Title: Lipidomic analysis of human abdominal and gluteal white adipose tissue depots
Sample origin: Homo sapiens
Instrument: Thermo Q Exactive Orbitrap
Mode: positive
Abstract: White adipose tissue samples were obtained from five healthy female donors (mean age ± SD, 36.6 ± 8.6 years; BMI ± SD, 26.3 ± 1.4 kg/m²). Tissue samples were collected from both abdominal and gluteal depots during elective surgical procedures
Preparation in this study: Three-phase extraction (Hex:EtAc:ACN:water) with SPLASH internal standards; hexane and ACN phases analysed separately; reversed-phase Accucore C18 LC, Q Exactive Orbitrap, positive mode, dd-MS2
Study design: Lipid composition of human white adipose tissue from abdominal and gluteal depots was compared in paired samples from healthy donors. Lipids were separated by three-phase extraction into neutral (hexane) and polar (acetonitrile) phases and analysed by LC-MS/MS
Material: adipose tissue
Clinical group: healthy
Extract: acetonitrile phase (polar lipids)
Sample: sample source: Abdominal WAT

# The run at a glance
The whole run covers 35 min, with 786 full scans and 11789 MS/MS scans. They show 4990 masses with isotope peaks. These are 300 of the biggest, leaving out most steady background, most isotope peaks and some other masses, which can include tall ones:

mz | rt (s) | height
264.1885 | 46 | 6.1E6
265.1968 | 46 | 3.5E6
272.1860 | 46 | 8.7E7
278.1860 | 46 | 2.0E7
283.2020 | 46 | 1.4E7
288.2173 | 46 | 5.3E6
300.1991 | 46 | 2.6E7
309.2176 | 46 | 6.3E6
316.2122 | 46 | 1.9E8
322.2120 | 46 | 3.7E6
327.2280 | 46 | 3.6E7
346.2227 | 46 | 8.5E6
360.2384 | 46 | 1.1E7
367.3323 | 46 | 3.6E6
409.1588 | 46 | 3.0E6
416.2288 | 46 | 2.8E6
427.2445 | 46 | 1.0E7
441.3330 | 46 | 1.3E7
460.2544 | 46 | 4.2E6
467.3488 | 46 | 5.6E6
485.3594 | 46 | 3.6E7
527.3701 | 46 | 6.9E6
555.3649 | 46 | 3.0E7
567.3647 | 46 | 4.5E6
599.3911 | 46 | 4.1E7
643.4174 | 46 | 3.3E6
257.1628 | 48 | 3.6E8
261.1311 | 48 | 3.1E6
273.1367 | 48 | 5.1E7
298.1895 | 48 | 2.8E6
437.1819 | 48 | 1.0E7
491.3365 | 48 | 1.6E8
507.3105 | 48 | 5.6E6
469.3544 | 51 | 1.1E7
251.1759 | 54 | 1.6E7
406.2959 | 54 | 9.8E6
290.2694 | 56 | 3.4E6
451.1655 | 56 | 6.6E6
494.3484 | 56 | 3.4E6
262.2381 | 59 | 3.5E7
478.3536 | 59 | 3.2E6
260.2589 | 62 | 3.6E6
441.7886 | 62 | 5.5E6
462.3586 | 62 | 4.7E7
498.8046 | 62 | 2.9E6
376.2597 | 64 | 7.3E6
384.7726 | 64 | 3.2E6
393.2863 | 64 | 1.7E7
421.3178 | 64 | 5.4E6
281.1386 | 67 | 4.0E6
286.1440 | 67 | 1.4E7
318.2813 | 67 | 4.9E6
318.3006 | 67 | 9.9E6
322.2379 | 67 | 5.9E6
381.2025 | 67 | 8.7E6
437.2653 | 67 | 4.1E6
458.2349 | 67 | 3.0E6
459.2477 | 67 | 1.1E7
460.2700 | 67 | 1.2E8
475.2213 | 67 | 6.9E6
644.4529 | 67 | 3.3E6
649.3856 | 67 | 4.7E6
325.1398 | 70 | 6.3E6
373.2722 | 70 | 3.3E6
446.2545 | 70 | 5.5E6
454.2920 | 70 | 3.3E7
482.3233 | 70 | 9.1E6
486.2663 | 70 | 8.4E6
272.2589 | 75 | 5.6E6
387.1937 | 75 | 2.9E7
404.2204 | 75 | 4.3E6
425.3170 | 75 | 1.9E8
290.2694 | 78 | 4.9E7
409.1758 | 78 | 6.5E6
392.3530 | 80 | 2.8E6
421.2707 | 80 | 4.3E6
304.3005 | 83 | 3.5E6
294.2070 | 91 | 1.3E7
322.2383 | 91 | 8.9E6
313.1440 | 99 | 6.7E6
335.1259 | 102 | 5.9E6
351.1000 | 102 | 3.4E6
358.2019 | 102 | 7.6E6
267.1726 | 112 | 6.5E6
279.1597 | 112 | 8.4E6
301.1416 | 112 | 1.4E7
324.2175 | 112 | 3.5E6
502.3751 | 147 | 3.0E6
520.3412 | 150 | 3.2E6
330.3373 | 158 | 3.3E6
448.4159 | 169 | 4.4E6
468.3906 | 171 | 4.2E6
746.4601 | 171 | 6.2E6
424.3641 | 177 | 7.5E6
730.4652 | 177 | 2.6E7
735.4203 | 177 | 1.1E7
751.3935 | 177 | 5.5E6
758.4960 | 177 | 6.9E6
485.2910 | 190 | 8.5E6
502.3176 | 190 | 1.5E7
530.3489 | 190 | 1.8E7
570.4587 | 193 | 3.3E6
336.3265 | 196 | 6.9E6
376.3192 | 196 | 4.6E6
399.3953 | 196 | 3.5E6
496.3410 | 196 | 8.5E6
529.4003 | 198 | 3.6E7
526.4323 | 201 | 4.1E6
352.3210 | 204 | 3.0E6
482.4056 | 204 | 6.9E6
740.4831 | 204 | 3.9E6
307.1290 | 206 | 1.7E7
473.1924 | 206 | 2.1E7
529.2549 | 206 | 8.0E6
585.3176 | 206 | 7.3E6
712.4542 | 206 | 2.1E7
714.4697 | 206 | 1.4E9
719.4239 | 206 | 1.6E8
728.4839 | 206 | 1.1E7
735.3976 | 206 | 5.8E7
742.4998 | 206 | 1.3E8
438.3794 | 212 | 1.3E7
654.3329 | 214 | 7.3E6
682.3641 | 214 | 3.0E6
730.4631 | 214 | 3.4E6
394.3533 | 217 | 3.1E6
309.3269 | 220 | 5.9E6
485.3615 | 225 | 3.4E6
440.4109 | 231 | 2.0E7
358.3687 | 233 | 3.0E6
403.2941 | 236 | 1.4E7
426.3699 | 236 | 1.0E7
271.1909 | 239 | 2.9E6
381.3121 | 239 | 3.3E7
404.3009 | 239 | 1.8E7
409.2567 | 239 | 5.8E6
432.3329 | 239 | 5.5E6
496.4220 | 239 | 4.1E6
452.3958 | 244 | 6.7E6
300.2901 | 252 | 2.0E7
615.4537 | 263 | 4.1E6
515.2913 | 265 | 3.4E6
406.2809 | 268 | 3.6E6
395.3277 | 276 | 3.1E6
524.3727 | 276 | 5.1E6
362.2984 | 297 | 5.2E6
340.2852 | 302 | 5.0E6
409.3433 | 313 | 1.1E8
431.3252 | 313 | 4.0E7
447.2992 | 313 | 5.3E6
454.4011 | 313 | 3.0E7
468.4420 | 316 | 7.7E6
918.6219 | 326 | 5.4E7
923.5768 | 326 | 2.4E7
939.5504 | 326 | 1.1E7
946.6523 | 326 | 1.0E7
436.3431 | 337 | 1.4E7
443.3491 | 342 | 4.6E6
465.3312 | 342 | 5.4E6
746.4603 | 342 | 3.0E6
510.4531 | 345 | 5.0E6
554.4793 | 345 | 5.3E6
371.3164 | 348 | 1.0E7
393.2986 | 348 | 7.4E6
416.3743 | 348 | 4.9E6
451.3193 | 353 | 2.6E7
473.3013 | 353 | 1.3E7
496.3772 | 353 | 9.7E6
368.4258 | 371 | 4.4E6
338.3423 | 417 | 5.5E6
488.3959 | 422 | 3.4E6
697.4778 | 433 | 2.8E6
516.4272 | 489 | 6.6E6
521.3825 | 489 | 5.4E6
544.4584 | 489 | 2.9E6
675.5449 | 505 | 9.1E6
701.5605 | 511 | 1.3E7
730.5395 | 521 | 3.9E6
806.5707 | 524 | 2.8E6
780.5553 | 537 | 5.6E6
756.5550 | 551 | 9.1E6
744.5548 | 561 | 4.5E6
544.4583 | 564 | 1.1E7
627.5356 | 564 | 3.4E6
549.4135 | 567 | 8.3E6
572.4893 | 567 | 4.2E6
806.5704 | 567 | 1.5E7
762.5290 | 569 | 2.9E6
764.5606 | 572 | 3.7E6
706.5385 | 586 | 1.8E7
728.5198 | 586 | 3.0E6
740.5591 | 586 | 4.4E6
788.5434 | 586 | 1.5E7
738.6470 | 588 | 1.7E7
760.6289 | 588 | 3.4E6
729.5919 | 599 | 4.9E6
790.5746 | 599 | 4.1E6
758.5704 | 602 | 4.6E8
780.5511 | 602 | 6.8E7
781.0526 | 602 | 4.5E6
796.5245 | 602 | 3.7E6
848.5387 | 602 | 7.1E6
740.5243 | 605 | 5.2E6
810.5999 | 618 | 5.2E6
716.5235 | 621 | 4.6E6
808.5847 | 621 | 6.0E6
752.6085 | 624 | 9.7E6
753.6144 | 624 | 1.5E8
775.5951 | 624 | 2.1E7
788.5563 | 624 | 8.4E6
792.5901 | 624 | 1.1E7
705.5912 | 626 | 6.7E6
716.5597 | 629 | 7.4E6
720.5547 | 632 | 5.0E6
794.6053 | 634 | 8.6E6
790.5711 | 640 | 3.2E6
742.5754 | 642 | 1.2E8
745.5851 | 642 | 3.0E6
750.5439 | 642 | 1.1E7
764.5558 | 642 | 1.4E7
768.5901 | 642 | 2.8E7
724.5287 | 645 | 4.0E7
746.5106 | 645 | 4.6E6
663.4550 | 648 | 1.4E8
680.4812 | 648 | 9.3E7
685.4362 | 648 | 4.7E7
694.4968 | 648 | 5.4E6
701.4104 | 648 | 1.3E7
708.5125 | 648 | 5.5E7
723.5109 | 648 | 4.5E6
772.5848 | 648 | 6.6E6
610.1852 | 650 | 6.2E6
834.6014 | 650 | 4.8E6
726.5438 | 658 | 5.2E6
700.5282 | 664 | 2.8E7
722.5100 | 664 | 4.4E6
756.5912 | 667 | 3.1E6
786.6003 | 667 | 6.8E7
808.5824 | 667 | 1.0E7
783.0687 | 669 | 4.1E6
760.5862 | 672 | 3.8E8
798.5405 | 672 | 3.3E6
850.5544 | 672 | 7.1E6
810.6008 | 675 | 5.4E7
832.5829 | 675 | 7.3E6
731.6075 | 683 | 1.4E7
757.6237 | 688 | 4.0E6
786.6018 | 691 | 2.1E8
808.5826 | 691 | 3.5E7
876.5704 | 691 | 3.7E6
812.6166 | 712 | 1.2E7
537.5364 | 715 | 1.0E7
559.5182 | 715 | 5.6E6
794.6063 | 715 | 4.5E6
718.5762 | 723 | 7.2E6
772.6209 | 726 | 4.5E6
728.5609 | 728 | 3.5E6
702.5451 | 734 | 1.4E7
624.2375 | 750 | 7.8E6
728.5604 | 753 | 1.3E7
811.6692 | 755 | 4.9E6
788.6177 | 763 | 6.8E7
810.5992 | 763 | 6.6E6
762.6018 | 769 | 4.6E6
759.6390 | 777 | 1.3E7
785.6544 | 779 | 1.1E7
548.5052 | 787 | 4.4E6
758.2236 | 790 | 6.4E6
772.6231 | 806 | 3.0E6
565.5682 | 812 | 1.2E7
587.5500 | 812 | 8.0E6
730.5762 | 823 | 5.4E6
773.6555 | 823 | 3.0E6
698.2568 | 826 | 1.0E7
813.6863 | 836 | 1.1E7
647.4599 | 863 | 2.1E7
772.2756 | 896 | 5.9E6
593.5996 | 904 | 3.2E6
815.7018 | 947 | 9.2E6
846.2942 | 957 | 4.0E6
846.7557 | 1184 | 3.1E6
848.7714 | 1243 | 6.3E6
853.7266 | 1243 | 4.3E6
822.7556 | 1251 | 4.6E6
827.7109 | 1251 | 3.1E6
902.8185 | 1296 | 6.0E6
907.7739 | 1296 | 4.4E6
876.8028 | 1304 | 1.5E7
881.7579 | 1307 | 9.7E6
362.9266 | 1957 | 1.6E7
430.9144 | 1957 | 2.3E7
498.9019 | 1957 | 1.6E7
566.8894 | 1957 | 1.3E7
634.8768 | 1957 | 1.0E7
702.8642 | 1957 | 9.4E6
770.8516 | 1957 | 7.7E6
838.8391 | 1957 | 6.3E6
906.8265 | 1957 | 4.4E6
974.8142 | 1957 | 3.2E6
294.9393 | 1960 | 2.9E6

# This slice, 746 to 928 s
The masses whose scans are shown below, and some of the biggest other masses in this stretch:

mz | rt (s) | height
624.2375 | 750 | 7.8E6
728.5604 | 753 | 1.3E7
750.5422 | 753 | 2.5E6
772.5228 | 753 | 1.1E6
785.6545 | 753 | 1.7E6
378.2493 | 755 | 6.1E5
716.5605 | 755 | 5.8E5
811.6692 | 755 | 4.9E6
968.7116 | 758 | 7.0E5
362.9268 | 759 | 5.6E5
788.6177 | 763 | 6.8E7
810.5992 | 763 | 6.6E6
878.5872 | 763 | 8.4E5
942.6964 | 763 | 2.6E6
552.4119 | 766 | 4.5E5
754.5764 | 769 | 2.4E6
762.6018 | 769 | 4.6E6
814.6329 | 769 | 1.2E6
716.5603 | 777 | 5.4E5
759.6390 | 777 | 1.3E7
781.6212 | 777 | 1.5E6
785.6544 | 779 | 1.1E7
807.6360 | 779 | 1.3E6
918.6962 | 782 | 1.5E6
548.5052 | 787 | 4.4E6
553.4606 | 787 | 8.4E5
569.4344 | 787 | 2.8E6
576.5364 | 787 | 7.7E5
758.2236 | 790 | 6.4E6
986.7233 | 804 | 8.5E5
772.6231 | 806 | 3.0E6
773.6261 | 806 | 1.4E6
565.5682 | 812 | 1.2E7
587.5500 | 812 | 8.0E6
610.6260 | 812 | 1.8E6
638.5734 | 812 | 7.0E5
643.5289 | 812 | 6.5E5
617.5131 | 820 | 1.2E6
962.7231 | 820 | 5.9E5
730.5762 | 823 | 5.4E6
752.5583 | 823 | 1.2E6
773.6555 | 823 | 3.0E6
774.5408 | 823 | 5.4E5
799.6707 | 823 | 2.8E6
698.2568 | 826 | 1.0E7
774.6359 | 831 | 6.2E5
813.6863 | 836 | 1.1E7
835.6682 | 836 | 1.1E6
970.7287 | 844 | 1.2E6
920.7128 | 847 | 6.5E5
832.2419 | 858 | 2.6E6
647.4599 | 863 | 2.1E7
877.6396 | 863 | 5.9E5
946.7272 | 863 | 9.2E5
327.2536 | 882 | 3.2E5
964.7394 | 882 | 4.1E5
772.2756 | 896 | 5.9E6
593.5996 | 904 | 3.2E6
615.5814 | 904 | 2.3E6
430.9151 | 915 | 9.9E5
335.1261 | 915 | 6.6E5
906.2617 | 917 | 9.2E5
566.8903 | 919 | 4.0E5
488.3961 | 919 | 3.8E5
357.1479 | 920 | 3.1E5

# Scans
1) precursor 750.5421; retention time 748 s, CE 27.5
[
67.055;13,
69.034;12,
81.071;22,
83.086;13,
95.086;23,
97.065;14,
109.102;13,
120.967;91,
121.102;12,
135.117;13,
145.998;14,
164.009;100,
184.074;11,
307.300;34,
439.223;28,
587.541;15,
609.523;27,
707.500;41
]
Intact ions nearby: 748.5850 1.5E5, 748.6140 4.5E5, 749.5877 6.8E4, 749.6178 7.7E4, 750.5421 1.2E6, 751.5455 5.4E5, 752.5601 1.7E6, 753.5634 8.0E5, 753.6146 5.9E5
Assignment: The ion is C41H78NNaO7P+. (p = 0.92). Likely class: Glycerophospholipids.
Assigned peaks:
  67.055 C5H7+
  69.034 C4H5O+
  81.071 C6H9+
  83.086 C6H11+
  95.086 C7H11+
  97.065 C6H9O+
  109.102 C8H13+
  121.102 C9H13+
  135.117 C10H15+
  145.998 C2H6NNaO3P+
  164.009 C2H8NNaO4P+
  307.300 C21H39O+
  439.223 C21H37NaO6P+
  609.523 C39H70NaO3+
  707.500 C39H73NaO7P+ (loss of C2H5N)

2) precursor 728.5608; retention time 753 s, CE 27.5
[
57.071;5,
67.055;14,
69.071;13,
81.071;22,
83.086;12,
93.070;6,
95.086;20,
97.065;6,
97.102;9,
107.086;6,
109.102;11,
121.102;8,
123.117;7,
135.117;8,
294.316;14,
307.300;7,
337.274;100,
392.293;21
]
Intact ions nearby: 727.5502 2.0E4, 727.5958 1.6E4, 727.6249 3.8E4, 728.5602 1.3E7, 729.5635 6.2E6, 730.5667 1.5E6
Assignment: Elutes with scan 1, and together they fit one molecule, C41H78NO7P, as [M+Na]+ there and [M+H]+ here. That would make the ion C41H79NO7P+.
Assigned peaks:
  57.071 C4H9+
  67.055 C5H7+
  69.071 C5H9+
  81.071 C6H9+
  83.086 C6H11+
  93.070 C7H9+
  95.086 C7H11+
  97.065 C6H9O+
  97.102 C7H13+
  107.086 C8H11+
  109.102 C8H13+
  121.102 C9H13+
  123.117 C9H15+
  135.117 C10H15+
  294.316 C20H40N+
  307.300 C21H39O+
  337.274 C21H37O3+
  392.293 C20H43NO4P+

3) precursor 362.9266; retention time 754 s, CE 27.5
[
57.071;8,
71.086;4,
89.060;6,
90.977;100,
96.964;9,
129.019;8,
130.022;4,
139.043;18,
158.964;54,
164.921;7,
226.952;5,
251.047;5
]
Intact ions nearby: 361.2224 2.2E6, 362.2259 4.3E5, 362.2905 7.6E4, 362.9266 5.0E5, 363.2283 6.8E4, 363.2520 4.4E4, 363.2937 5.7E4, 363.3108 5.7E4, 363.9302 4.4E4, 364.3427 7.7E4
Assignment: Reads as salt cluster ion. (p = 0.94)

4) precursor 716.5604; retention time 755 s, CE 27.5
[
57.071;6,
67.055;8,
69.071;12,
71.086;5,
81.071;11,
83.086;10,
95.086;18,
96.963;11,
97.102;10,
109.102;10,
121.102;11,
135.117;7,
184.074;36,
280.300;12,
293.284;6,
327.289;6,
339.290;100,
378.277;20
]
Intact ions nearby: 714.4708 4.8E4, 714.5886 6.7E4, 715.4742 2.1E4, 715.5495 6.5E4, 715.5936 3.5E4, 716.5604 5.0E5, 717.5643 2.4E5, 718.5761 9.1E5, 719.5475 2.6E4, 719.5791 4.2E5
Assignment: The ion is C40H79NO7P+. (p = 1.00). Likely class: Glycerophospholipids.
Assigned peaks:
  57.071 C4H9+
  67.055 C5H7+
  69.071 C5H9+
  71.086 C5H11+
  81.071 C6H9+
  83.086 C6H11+
  95.086 C7H11+
  97.102 C7H13+
  109.102 C8H13+
  121.102 C9H13+
  135.117 C10H15+
  184.074 C5H15NO4P+
  339.290 C21H39O3+
  378.277 C23H38O4+•

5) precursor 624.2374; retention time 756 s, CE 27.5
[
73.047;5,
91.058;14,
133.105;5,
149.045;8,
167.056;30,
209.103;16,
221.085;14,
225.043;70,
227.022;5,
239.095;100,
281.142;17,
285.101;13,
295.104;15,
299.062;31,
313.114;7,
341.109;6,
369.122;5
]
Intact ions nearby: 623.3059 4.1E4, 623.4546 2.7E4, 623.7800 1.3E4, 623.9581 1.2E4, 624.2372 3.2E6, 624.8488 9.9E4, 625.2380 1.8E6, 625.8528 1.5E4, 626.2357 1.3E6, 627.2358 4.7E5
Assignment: Reads as siloxane background ion. (p = 0.95)

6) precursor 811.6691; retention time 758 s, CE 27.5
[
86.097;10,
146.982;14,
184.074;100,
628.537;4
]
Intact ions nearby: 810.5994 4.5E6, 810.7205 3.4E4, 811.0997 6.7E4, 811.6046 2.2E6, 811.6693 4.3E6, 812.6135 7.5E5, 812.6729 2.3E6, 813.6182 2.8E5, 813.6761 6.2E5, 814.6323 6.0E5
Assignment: Likely the lipid SM 42:3;O2 (C47H91N2O6P, [M+H]+). (p = 0.76).
Assigned peaks:
  86.097 C5H12N+
  184.074 C5H15NO4P+

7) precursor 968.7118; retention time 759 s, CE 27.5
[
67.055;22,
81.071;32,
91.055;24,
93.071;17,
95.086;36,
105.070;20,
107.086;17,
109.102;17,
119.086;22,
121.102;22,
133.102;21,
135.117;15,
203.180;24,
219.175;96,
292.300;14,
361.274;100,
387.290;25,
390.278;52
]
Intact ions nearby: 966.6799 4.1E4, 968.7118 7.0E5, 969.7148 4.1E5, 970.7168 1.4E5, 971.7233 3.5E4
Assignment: Small ions: 135.117 C10H15+, 133.102 C10H13+, 121.102 C9H13+, 119.086 C9H11+, 109.102 C8H13+, 107.086 C8H11+, 105.070 C8H9+, 95.086 C7H11+, 93.071 C7H9+, 91.055 C7H7+, 81.071 C6H9+, 67.055 C5H7+.

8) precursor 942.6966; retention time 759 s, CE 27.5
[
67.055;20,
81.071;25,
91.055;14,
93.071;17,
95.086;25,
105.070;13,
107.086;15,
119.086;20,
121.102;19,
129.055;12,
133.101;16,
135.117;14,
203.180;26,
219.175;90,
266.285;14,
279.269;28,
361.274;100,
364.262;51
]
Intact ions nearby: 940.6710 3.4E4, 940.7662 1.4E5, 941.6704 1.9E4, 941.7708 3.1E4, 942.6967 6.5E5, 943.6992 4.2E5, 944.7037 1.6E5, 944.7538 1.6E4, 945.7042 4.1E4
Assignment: Small ions: 135.117 C10H15+, 133.101 C10H13+, 129.055 C6H9O3+, 121.102 C9H13+, 119.086 C9H11+, 107.086 C8H11+, 105.070 C8H9+, 95.086 C7H11+, 93.071 C7H9+, 91.055 C7H7+, 81.071 C6H9+, 67.055 C5H7+.

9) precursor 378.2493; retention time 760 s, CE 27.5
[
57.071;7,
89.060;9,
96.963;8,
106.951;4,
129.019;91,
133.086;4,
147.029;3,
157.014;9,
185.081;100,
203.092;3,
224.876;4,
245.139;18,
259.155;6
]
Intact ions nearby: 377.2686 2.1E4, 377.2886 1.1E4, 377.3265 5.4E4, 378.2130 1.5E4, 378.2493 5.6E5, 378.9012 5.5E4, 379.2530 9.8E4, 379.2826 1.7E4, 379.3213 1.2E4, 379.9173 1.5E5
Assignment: [M+NH4]+ of C18H32O7, probably Tributyl citrate, CCCCOC(=O)CC(O)(CC(=O)OCCCC)C(=O)OCCCC. (p = 0.72). Likely class: Carboxylic acids and derivatives.
Chance of each structure for C18H32O7 [M+NH4]+:
  Tributyl citrate, CCCCOC(=O)CC(O)(CC(=O)OCCCC)C(=O)OCCCC: 72%
  tris(2-methylpropyl) 2-hydroxypropane-1,2,3-tricarboxylate, CC(C)COC(=O)CC(O)(CC(=O)OCC(C)C)C(=O)OCC(C)C: 5%
  dibutyl 2-(1-butylperoxyethenyl)-2-hydroxybutanedioate, C=C(OOCCCC)C(O)(CC(=O)OCCCC)C(=O)OCCCC: 3%
  something else: 20%
Assigned peaks:
  57.071 C4H9+
  89.060 C4H9O2+
  129.019 C5H5O4+
  157.014 C6H5O5+
  185.081 C9H13O4+
  245.139 C12H21O5+
  259.155 C13H23O5+

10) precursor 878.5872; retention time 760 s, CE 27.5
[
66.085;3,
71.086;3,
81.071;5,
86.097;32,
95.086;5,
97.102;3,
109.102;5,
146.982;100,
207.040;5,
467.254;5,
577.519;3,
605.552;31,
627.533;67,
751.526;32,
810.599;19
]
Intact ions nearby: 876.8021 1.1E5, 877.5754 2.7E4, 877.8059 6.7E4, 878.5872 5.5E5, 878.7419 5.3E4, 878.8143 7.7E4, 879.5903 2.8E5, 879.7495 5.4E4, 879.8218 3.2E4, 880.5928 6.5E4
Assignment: Tentative composition C47H86NNaO10P+. This ion alone may not settle the call. (p = 0.88).
Assigned peaks:
  81.071 C6H9+
  86.097 C5H12N+
  95.086 C7H11+
  109.102 C8H13+
  146.982 C2H5NaO4P+
  207.040 C5H13NaO5P+
  627.533 C39H72NaO4+

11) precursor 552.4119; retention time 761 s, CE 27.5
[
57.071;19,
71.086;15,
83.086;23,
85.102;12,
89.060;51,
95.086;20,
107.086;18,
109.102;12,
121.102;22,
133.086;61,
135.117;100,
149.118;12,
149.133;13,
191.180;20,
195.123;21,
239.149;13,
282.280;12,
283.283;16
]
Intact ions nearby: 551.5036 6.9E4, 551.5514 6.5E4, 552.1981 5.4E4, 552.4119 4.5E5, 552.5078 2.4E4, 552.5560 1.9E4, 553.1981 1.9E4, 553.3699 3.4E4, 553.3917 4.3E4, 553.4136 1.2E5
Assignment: Tentative composition C28H58NO9+. (p = 0.64).
Assigned peaks:
  57.071 C4H9+
  71.086 C5H11+
  83.086 C6H11+
  85.102 C6H13+
  89.060 C4H9O2+
  95.086 C7H11+
  107.086 C8H11+
  109.102 C8H13+
  121.102 C9H13+
  133.086 C6H13O3+
  135.117 C10H15+
  149.118 C7H17O3+
  149.133 C11H17+
  191.180 C14H23+
  195.123 C8H19O5+
  239.149 C10H23O6+
  282.280 C18H36NO+

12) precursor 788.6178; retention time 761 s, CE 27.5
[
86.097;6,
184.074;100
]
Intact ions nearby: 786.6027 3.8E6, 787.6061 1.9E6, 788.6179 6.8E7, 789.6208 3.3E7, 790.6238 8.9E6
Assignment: [M+H]+ of PC 36:1, C44H86NO8P. (p = 0.95).
Assigned peaks:
  86.097 C5H12N+
  184.074 C5H15NO4P+

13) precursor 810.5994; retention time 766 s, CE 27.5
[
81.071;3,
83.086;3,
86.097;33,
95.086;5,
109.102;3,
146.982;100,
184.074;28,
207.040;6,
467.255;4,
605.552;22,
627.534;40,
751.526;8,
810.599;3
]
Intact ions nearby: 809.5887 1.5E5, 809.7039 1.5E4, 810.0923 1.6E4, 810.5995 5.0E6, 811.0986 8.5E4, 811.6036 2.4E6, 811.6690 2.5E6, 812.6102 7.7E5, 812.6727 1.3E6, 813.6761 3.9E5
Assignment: Comes out with scan 12, and together they fit one molecule, C44H86NO8P, as [M+H]+ there and [M+Na]+ here. [M+Na]+ of PC 36:1, C44H86NO8P. This ion alone may not settle the call. (p = 0.92).
Assigned peaks:
  86.097 C5H12N+
  95.086 C7H11+
  146.982 C2H5NaO4P+
  207.040 C5H13NaO5P+
  467.255 C23H41NaO6P+
  627.534 C39H72NaO4+
  751.526 C41H77NaO8P+ (loss of C3H9N)
  810.599 C44H86NNaO8P+ (precursor)

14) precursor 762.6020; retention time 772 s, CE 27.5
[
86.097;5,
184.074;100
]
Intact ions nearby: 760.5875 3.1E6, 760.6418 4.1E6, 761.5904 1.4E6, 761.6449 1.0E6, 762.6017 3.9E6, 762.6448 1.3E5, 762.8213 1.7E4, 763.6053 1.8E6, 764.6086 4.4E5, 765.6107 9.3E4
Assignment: Level 3: PC 34:0 | C42H84NO8P | [M+H]+.
Assigned peaks:
  86.097 C5H12N+
  184.074 C5H15NO4P+

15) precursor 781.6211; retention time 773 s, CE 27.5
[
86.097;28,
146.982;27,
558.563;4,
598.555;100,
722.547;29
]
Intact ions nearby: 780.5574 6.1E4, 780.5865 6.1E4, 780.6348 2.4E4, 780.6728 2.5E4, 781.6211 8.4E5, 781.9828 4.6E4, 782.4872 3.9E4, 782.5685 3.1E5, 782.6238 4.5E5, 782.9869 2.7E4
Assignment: C43H87N2NaO6P+; most likely C43H87N2O6P as [M+Na]+. No structure assigned. (p = 0.97). Likely class: Sphingolipids.
Assigned peaks:
  86.097 C5H12N+
  146.982 C2H5NaO4P+
  598.555 C38H73NNaO2+
  722.547 C40H78NNaO6P+ (loss of C3H9N)

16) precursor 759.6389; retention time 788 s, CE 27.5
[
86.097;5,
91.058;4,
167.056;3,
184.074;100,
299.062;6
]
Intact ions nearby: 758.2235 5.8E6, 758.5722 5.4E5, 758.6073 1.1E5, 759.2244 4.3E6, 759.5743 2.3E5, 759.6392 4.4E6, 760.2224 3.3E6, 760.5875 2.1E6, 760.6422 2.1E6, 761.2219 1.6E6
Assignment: This mass peaks at the same time as that of scan 15, and the two masses fit one molecule, C43H87N2O6P, as [M+Na]+ there and [M+H]+ here. [M+H]+ of SM 38:1;O2, C43H87N2O6P. (p = 0.98).
Assigned peaks:
  86.097 C5H12N+
  184.074 C5H15NO4P+

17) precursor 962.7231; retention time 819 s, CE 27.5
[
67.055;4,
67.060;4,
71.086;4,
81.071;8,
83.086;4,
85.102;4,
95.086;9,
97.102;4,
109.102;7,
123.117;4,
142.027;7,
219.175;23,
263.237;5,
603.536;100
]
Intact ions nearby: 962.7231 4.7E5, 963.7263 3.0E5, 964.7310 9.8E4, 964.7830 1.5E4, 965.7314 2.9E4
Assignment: Small ions: 109.102 C8H13+, 95.086 C7H11+, 81.071 C6H9+.

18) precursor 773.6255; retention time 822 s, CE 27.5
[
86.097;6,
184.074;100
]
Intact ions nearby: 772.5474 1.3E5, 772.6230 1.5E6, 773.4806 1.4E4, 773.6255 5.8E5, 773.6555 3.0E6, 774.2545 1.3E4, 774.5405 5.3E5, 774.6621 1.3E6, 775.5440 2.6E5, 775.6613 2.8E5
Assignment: Likely the lipid PC O-36:2 (C44H86NO7P, [M+H]+). What was isolated is the M+1 isotope of that ion. (p = 0.89) The spectrum may be mixed.

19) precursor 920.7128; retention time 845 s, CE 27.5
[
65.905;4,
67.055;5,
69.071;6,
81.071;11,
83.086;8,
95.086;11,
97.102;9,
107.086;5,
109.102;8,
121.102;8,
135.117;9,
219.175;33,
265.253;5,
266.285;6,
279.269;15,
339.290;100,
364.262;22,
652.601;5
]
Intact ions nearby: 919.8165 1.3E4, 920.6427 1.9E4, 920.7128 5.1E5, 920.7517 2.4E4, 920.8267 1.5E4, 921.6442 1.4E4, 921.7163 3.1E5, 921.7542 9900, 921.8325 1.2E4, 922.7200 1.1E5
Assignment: Small ions: 135.117 C10H15+, 121.102 C9H13+, 109.102 C8H13+, 97.102 C7H13+, 95.086 C7H11+, 83.086 C6H11+, 81.071 C6H9+, 69.071 C5H9+.

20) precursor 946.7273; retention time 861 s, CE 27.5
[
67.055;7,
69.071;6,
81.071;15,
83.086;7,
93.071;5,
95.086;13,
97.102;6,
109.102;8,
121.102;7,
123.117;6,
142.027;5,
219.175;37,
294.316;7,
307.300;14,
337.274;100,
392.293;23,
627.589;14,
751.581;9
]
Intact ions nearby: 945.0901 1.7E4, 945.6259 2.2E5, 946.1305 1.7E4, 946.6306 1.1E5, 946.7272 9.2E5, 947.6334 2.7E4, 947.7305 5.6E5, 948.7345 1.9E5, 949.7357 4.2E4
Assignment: Tentative composition C56H101NO8P+. (p = 0.51).
Assigned peaks:
  67.055 C5H7+
  69.071 C5H9+
  81.071 C6H9+
  83.086 C6H11+
  93.071 C7H9+
  95.086 C7H11+
  97.102 C7H13+
  109.102 C8H13+
  121.102 C9H13+
  123.117 C9H15+
  142.027 C2H9NO4P+
  219.175 C15H23O+
  294.316 C20H40N+
  307.300 C21H39O+
  337.274 C21H37O3+
  392.293 C20H43NO4P+

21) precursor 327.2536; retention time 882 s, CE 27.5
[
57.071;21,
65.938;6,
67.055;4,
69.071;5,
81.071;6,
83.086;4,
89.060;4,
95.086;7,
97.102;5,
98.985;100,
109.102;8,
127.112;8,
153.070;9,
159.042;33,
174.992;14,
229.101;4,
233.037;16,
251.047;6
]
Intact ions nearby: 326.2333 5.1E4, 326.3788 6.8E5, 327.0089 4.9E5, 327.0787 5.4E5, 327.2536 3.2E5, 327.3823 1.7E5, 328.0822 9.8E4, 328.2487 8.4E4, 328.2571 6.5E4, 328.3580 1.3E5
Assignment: Tentative composition C19H35O4+. May be an in-source fragment. The spectrum may be mixed.

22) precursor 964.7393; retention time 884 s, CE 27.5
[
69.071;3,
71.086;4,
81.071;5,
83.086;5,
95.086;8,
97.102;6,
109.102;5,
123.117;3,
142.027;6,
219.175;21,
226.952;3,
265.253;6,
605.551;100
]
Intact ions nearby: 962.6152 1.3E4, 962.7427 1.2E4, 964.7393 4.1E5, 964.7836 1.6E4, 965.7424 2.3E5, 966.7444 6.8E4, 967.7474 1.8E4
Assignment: Small ions: 109.102 C8H13+, 97.102 C7H13+, 95.086 C7H11+.

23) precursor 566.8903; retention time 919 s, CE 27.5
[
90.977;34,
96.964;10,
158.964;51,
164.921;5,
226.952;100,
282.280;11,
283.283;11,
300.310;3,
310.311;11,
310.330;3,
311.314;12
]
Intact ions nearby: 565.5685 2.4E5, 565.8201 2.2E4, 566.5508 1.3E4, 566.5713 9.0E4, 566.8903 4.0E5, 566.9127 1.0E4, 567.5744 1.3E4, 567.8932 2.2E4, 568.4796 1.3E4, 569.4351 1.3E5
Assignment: Reads as salt cluster ion. (p = 0.82)

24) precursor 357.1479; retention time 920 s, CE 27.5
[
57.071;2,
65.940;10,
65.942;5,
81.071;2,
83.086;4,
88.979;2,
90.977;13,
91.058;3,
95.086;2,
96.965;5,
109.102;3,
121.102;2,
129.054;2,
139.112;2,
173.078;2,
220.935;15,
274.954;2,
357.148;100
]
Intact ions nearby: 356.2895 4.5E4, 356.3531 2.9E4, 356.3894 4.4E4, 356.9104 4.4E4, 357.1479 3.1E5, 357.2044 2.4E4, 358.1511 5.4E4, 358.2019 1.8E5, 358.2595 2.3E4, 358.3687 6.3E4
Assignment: Small ions: 139.112 C9H15O+, 121.102 C9H13+, 109.102 C8H13+, 95.086 C7H11+, 83.086 C6H11+, 81.071 C6H9+.

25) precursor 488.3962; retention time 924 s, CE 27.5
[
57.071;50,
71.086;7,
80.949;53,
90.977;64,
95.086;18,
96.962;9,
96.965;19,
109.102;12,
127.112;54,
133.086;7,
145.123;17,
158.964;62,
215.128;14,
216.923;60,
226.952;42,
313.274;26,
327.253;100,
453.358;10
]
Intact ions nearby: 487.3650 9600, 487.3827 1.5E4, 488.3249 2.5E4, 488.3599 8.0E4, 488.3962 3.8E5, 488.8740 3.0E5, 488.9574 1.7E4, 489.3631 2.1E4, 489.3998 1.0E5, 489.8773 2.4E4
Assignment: Tentative composition C27H54NO6+. The spectrum may be mixed.
Assigned peaks:
  57.071 C4H9+
  71.086 C5H11+
  95.086 C7H11+
  109.102 C8H13+
  127.112 C8H15O+
  145.123 C8H17O2+
  215.128 C11H19O4+
  313.274 C19H37O3+
  327.253 C19H35O4+
  453.358 C27H49O5+ (loss of H2O + NH3)

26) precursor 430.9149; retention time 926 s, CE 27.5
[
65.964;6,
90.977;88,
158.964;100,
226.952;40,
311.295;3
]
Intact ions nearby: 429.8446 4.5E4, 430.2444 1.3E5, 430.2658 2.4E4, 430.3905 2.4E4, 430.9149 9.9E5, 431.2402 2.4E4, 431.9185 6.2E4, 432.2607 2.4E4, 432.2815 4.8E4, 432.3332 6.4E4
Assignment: Reads as salt cluster ion. (p = 0.84)

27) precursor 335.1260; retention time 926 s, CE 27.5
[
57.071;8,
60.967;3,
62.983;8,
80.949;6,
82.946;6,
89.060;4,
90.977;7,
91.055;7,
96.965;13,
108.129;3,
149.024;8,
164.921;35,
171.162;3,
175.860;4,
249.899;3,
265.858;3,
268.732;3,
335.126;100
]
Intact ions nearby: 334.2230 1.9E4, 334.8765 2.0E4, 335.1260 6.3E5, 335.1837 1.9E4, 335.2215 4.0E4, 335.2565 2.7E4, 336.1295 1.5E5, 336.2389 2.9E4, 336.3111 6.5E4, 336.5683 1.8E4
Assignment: The ion is C19H20NaO4+. This ion alone may not settle the call.

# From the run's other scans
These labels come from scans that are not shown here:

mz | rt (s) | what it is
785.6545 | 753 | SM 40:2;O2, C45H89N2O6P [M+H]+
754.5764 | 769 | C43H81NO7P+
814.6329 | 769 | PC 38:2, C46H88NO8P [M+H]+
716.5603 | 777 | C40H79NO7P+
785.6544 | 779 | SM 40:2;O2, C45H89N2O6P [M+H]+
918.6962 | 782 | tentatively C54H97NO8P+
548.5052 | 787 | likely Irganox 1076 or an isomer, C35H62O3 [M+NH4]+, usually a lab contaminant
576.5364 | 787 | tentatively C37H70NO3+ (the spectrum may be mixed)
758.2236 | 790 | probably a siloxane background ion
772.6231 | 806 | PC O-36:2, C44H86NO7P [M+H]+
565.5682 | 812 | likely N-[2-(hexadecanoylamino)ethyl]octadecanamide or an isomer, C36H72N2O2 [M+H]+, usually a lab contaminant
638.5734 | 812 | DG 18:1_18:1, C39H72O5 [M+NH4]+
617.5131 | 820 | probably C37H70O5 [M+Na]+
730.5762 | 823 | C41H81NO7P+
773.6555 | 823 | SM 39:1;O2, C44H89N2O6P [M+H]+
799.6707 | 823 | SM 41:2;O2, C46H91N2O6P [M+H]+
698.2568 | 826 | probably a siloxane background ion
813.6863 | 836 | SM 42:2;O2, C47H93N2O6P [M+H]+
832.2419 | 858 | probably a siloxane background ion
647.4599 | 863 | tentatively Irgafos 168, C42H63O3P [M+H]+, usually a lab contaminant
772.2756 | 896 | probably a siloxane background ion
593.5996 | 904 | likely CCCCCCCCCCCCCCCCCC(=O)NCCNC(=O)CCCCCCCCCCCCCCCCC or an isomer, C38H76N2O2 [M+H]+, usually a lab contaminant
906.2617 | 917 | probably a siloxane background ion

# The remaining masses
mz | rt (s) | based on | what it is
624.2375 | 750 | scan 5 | probably a siloxane background ion
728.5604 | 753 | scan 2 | C41H79NO7P+, which with 750.5422 and 772.5228 fits [M+H]+ of C41H78NO7P
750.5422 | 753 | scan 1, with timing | probably [M+Na]+ of the molecule that gives 728.5604 (C41H78NO7P)
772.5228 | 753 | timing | probably [M+2Na-H]+ of the molecule that gives 728.5604 (C41H78NO7P)
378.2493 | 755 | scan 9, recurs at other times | likely Tributyl citrate, C18H32O7 [M+NH4]+, usually a lab contaminant (perhaps background, or a peak's tail)
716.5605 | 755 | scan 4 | C40H79NO7P+
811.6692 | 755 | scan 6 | likely SM 42:3;O2, C47H91N2O6P [M+H]+
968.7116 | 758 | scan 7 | unknown
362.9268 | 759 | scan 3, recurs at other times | probably a salt cluster ion (perhaps background, or a peak's tail)
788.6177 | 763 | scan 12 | PC 36:1, C44H86NO8P [M+H]+
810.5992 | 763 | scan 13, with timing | probably [M+Na]+ of the molecule that gives 788.6177 (PC 36:1)
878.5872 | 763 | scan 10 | tentatively C47H86NNaO10P+
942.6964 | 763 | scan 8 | unknown
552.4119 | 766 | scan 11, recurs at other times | tentatively C28H58NO9+ (perhaps background, or a peak's tail)
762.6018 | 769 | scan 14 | PC 34:0, C42H84NO8P [M+H]+
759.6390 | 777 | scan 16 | SM 38:1;O2, C43H87N2O6P [M+H]+
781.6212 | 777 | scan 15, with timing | probably [M+Na]+ of the molecule that gives 759.6390 (SM 38:1;O2)
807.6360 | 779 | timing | probably [M+Na]+ of the molecule that gives 785.6544 (SM 40:2;O2)
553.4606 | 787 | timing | probably [M+Na]+ of the molecule that gives 548.5052 (likely Irganox 1076 or an isomer), usually a lab contaminant
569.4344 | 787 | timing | probably [M+K]+ of the molecule that gives 548.5052 (likely Irganox 1076 or an isomer), usually a lab contaminant
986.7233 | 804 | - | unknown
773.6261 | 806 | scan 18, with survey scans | probably an isotope peak of 772.6231
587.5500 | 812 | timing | probably [M+Na]+ of the molecule that gives 565.5682 (likely N-[2-(hexadecanoylamino)ethyl]octadecanamide or an isomer), usually a lab contaminant
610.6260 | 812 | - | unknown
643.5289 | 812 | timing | probably [M+Na]+ of the molecule that gives 638.5734 (DG 18:1_18:1)
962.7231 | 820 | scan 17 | unknown
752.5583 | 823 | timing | probably [M+Na]+ of the molecule that gives 730.5762 (C41H80NO7P)
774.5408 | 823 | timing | probably [M+2Na-H]+ of the molecule that gives 730.5762 (C41H80NO7P)
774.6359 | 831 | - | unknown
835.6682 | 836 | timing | probably [M+Na]+ of the molecule that gives 813.6863 (SM 42:2;O2)
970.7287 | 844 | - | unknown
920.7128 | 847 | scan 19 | unknown
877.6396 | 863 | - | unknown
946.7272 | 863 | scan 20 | tentatively C56H101NO8P+
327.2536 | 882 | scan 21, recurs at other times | tentatively C19H35O4+ (the spectrum may be mixed) (perhaps background, or a peak's tail)
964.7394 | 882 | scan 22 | unknown
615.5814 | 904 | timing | probably [M+Na]+ of the molecule that gives 593.5996 (C38H76N2O2), usually a lab contaminant
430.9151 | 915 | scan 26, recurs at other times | probably a salt cluster ion (perhaps background, or a peak's tail)
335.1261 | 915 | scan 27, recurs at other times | probably C19H20NaO4+ (perhaps background, or a peak's tail)
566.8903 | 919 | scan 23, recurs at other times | probably a salt cluster ion (perhaps background, or a peak's tail)
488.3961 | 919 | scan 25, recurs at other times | tentatively C27H54NO6+ (the spectrum may be mixed) (perhaps background, or a peak's tail)
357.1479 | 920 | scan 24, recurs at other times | unknown (perhaps background, or a peak's tail)

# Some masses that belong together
- At 753 s, 3 masses probably come from one molecule, C41H78NO7P: 728.5604 [M+H]+, 750.5422 [M+Na]+ and 772.5228 [M+2Na-H]+.
- At 763 s, 2 masses probably come from one molecule, PC 36:1 (C44H86NO8P): 788.6177 [M+H]+ and 810.5992 [M+Na]+.
- At 777 s, 2 masses probably come from one molecule, SM 38:1;O2 (C43H87N2O6P): 759.6390 [M+H]+ and 781.6212 [M+Na]+.
- At 779 s, 2 masses probably come from one molecule, SM 40:2;O2 (C45H89N2O6P): 785.6544 [M+H]+ and 807.6360 [M+Na]+.
- At 787 s, 3 masses probably come from one molecule, likely Irganox 1076 or an isomer (C35H62O3), usually a lab contaminant: 548.5052 [M+NH4]+, 553.4606 [M+Na]+ and 569.4344 [M+K]+.
- At 812 s, 2 masses probably come from one molecule, likely N-[2-(hexadecanoylamino)ethyl]octadecanamide or an isomer (C36H72N2O2), usually a lab contaminant: 565.5682 [M+H]+ and 587.5500 [M+Na]+.
- At 812 s, 2 masses probably come from one molecule, DG 18:1_18:1 (C39H72O5): 638.5734 [M+NH4]+ and 643.5289 [M+Na]+.
- At 823 s, 3 masses probably come from one molecule, C41H80NO7P: 730.5762 [M+H]+, 752.5583 [M+Na]+ and 774.5408 [M+2Na-H]+.
- At 836 s, 2 masses probably come from one molecule, SM 42:2;O2 (C47H93N2O6P): 813.6863 [M+H]+ and 835.6682 [M+Na]+.
- At 904 s, 2 masses probably come from one molecule, likely CCCCCCCCCCCCCCCCCC(=O)NCCNC(=O)CCCCCCCCCCCCCCCCC or an isomer (C38H76N2O2), usually a lab contaminant: 593.5996 [M+H]+ and 615.5814 [M+Na]+.